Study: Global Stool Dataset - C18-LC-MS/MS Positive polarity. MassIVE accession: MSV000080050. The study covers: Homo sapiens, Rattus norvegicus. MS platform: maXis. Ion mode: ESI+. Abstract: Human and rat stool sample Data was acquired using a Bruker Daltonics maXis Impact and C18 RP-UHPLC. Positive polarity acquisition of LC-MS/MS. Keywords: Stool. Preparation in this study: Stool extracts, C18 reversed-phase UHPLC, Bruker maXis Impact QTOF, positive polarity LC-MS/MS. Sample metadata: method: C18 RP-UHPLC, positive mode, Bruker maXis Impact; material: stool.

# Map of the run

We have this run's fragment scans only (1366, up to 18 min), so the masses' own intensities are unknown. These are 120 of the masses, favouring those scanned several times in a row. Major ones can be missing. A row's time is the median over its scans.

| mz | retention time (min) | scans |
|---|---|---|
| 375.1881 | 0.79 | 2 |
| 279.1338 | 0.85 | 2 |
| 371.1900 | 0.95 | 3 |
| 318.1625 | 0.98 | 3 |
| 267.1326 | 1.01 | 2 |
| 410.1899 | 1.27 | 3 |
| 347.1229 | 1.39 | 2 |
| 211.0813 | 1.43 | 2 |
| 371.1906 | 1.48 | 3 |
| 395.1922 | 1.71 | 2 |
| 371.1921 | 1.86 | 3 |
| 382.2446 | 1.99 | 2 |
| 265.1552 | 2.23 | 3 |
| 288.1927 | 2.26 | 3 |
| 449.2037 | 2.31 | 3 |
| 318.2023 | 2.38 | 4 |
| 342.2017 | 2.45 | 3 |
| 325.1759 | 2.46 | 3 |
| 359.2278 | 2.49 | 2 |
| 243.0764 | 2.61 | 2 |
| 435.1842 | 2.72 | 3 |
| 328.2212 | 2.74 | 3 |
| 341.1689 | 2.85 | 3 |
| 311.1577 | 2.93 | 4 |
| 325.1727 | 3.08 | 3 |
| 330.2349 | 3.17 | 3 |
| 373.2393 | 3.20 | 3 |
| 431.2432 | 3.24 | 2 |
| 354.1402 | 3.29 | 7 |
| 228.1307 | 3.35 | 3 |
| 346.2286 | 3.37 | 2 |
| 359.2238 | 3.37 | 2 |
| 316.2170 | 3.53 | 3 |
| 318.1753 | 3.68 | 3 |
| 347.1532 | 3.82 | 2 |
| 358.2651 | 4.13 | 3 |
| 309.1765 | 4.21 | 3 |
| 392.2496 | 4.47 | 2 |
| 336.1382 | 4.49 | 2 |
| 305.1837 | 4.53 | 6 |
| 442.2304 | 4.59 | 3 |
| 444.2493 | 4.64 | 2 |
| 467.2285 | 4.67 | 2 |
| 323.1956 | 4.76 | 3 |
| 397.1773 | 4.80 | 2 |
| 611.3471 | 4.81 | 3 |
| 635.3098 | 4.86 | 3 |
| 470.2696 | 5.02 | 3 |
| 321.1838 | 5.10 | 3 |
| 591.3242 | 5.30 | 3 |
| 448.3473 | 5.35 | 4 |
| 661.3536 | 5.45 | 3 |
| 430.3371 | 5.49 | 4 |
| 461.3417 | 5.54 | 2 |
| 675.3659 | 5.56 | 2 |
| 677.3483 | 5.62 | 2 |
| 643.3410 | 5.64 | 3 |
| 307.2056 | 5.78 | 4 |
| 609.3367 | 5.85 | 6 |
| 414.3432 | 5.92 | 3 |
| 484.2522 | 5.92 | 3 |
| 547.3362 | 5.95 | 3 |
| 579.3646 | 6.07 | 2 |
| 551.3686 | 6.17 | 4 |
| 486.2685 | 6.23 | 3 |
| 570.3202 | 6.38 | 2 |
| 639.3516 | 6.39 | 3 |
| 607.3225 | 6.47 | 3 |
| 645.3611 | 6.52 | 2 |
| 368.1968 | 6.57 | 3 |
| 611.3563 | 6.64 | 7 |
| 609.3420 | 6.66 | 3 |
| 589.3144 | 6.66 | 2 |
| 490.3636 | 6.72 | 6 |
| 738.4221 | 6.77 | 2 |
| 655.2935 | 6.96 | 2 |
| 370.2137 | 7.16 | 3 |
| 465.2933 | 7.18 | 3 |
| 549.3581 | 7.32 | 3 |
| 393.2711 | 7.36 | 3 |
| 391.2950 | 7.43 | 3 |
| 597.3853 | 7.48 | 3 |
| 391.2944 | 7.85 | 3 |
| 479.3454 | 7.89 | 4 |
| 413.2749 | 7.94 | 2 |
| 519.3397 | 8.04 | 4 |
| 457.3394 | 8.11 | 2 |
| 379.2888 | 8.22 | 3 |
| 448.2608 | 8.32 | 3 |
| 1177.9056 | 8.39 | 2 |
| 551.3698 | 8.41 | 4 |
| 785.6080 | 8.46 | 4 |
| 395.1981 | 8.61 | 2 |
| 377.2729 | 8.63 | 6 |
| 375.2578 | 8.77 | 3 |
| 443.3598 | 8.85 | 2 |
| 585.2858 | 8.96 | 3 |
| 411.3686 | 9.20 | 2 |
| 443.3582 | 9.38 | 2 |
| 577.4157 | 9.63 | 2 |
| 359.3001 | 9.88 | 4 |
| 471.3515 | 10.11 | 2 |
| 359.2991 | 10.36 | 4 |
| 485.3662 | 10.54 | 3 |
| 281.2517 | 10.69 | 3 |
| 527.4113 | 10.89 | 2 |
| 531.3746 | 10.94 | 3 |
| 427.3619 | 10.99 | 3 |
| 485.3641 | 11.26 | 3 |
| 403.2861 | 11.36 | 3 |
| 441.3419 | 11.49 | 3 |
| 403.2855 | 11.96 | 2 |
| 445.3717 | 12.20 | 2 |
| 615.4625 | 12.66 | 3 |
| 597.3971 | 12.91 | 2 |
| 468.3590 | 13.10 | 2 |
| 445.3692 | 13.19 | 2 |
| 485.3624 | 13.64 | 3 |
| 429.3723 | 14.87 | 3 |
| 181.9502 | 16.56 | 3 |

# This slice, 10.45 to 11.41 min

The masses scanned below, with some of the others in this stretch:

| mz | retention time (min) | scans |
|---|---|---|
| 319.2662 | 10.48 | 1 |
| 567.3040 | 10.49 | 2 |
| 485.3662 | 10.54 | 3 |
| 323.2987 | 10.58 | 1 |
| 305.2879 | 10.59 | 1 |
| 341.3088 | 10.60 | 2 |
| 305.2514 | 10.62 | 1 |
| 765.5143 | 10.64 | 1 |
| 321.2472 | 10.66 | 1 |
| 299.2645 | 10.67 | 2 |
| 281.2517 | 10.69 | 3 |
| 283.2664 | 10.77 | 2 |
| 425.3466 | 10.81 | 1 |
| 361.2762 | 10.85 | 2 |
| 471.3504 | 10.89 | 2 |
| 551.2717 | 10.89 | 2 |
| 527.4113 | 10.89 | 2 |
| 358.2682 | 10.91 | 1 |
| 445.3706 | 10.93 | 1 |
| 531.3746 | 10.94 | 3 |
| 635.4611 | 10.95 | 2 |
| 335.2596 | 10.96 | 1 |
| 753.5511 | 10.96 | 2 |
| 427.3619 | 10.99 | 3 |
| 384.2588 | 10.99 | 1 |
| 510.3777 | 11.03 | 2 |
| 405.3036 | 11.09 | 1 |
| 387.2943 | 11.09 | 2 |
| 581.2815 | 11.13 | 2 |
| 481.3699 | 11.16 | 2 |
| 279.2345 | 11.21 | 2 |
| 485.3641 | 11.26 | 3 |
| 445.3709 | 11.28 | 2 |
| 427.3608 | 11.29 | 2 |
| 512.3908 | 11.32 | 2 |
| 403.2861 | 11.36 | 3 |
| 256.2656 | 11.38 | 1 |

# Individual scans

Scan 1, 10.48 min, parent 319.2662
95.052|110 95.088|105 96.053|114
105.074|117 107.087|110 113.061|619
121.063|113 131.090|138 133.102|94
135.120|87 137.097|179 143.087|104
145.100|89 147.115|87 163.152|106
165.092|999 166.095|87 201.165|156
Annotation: By mass alone: 137.097 C9H13O+. Formula: undetermined. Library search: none.

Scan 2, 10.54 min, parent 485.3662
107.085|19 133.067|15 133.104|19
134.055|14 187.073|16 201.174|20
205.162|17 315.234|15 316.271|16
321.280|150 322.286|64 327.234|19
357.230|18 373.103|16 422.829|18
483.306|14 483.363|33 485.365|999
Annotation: Tentative composition C31H49O4+. This scan alone may not settle the call. Confidence 0.64.
Peak formulas, by exact mass: 321.280 C21H37O2+ (C10H12O2 lost); 315.234 C21H31O2+ (C10H18O2 lost); 187.073 C12H11O2+; 107.085 C8H11+

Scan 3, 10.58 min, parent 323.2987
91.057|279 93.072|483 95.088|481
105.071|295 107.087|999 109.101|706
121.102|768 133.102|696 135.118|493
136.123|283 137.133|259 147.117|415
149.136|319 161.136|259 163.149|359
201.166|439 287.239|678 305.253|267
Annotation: By mass alone: 121.102 C9H13+, 109.101 C8H13+, 105.071 C8H9+. Formula: undetermined. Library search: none.

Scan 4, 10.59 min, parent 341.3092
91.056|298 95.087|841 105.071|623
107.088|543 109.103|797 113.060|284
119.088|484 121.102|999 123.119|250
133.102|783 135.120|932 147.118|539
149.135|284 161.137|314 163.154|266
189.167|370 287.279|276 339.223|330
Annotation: By mass alone: 121.102 C9H13+, 113.060 C6H9O2+. Formula: undetermined. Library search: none.

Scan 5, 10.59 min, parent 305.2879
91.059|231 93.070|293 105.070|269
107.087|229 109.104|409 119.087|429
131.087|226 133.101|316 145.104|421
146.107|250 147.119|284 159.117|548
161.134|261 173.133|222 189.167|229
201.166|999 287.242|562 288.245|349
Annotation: By mass alone: 105.070 C8H9+, 93.070 C7H9+. Formula: undetermined. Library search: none.

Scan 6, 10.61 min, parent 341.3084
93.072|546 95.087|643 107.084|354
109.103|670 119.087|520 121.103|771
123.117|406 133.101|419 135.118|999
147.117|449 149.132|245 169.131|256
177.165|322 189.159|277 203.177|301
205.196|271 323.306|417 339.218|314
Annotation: By mass alone: 135.118 C10H15+, 133.101 C10H13+, 123.117 C9H15+. Formula: undetermined. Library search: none.

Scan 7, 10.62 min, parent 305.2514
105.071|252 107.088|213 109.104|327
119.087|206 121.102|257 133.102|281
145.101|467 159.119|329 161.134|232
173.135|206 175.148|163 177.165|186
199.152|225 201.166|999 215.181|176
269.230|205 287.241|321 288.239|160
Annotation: Mass differences fit H2O to 287.241, 2 H2O to 269.230. By mass alone: 105.071 C8H9+. Formula: undetermined. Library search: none.

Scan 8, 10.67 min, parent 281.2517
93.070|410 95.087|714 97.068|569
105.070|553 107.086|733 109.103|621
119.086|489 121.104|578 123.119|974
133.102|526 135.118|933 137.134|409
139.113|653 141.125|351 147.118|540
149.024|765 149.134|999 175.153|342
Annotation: Formula: undetermined. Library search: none.

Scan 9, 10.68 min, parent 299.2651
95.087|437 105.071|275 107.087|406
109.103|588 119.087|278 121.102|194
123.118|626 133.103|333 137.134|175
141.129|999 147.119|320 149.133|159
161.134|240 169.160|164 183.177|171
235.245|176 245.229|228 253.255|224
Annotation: Formula: undetermined. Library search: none.

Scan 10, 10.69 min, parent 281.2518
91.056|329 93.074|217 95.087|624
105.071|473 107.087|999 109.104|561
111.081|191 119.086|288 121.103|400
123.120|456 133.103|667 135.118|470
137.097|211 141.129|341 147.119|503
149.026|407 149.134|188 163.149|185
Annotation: Formula: undetermined. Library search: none.

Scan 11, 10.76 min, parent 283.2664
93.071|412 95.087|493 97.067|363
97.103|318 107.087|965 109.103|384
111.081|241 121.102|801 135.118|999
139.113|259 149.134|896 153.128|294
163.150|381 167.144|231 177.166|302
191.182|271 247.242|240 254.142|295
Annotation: Formula: undetermined. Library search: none.

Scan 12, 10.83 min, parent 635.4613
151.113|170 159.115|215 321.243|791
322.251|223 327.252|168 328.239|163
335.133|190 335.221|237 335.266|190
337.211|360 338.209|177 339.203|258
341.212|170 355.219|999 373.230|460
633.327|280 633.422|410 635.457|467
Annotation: Candidate ion formulas, none certain: C36H63N2O7+, score 0.10. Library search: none.

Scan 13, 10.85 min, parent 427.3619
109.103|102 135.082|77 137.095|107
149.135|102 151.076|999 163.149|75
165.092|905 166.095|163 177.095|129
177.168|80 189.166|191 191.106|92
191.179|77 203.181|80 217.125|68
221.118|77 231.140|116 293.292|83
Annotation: By mass alone: 163.149 C12H19+. Formula: undetermined. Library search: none.

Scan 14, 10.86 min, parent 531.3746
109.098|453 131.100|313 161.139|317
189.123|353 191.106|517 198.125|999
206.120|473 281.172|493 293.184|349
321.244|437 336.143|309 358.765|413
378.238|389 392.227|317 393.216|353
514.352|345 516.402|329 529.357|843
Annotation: By mass alone: 161.139 C6H17N4O+. Candidate ion formulas, none certain: C26H51N4O7+, score 0.24. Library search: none.

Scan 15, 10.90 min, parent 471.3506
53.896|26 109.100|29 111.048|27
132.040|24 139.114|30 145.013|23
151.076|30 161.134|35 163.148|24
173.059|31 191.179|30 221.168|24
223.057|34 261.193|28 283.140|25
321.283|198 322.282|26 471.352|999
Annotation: By mass alone: 163.148 C12H19+. Formula: undetermined. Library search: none.

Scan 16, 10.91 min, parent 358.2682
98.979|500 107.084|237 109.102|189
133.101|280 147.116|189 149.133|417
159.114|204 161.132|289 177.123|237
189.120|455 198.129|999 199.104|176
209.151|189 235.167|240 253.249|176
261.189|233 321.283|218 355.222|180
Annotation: By mass alone: 149.133 C11H17+, 147.116 C11H15+, 133.101 C10H13+. Formula: undetermined. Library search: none.

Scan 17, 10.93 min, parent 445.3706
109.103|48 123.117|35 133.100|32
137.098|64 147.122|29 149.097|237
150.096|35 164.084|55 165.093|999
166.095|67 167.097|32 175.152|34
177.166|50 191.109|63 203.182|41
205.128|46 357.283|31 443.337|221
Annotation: Tentative composition C29H49O3+. This scan alone may not settle the call.

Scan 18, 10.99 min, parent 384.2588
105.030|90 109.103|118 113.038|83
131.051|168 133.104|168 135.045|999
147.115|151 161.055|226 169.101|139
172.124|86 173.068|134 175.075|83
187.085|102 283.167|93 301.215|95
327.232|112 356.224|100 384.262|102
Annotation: By mass alone: 169.101 C13H13+, 113.038 C9H5+. Formula: undetermined. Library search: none.

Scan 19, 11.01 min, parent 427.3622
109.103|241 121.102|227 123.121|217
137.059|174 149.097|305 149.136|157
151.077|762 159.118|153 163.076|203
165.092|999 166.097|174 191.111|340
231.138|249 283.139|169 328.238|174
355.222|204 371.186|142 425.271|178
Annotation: By mass alone: 121.102 C9H13+. Formula: undetermined. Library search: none.

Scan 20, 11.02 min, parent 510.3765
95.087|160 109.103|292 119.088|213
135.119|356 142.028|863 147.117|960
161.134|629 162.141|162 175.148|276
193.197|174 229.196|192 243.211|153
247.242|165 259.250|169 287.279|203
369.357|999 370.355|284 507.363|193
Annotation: Tentative composition C29H52NO6+. This scan alone may not settle the call. Confidence 0.81.
Peak formulas, by exact mass: 247.242 C18H31+; 243.211 C18H27+; 229.196 C17H25+; 175.148 C13H19+; 147.117 C11H15+

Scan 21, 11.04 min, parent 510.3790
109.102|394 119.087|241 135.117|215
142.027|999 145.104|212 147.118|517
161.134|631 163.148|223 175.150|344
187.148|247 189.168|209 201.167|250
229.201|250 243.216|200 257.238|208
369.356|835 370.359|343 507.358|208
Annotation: Tentative composition C29H52NO6+.

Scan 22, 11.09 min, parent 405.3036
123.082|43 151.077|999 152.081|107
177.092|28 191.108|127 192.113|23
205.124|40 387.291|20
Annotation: Candidate ion formulas, none certain: C22H45O4S+, score 0.29. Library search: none.

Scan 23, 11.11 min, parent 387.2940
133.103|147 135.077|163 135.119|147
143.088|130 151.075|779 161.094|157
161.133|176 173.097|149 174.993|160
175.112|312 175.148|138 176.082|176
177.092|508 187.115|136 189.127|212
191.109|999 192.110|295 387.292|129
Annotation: By mass alone: 161.133 C12H17+. Candidate ion formulas, none certain: C22H43O3S+, score 0.15. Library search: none.

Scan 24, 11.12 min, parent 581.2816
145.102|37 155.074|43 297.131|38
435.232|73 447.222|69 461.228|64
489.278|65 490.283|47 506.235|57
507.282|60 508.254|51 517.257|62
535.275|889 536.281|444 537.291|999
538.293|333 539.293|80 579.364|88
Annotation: Mass differences fit CO2 to 537.291, CH2O2 to 535.275. Formula: undetermined. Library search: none.

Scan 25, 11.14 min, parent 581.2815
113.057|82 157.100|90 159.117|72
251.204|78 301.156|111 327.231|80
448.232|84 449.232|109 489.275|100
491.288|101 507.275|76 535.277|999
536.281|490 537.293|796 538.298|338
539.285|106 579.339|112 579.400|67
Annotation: Mass differences fit CO2 to 537.293, CH2O2 to 535.277. By mass alone: 159.117 C12H15+. Candidate ion formulas, none certain: C27H41N4O10+, score 0.19. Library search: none.

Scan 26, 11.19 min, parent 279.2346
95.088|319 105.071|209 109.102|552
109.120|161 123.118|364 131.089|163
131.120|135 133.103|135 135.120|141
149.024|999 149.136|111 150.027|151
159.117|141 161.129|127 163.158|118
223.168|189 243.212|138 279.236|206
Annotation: Mass differences fit 2 H2O to 243.212. By mass alone: 123.118 C9H15+, 109.102 C8H13+. Formula: undetermined. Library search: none.

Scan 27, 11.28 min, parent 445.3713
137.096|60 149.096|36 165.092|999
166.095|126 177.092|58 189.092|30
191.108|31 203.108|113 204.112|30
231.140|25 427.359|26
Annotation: Tentative composition C29H49O3+. This scan alone may not settle the call.

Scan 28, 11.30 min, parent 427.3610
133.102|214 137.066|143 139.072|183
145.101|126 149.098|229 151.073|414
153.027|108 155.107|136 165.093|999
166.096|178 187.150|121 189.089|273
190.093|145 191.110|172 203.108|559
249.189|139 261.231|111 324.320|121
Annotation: By mass alone: 145.101 C11H13+, 133.102 C10H13+. Formula: undetermined. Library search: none.

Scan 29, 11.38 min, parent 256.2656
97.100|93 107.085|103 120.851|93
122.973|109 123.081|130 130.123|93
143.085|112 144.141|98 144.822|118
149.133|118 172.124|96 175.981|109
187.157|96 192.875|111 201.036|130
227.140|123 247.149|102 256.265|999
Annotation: Tentative composition C16H34NO+. This scan alone may not settle the call.

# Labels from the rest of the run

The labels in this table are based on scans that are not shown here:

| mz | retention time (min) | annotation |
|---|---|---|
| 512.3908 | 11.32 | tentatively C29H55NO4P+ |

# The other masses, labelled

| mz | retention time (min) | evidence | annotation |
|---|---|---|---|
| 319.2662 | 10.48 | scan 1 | not assigned |
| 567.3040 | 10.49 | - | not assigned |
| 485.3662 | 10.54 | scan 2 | tentatively C31H49O4+ |
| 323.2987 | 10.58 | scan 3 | not assigned |
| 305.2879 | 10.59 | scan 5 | not assigned |
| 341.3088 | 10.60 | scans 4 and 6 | not assigned |
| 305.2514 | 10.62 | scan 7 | not assigned |
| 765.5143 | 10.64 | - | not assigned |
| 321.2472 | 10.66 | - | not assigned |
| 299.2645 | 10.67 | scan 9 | not assigned |
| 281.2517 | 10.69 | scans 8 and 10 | not assigned |
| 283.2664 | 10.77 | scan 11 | not assigned |
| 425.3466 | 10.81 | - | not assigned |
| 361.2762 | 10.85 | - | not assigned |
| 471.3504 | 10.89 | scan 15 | not assigned |
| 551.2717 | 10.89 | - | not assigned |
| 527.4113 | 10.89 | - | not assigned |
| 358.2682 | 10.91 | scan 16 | not assigned |
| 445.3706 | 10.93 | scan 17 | tentatively C29H49O3+ |
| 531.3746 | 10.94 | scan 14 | not assigned |
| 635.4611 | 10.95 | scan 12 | not assigned |
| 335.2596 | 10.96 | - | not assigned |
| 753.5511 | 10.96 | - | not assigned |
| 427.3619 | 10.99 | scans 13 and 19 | not assigned |
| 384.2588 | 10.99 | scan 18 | not assigned |
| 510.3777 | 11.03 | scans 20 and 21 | tentatively C29H52NO6+ |
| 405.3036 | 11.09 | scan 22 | not assigned |
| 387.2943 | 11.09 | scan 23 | not assigned |
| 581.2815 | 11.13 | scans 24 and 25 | not assigned |
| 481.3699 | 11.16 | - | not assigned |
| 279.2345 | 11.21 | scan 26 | not assigned |
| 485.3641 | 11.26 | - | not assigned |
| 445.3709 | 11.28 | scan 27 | tentatively C29H49O3+ |
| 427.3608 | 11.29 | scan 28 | not assigned |
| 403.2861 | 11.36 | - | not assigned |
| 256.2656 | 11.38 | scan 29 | tentatively C16H34NO+ |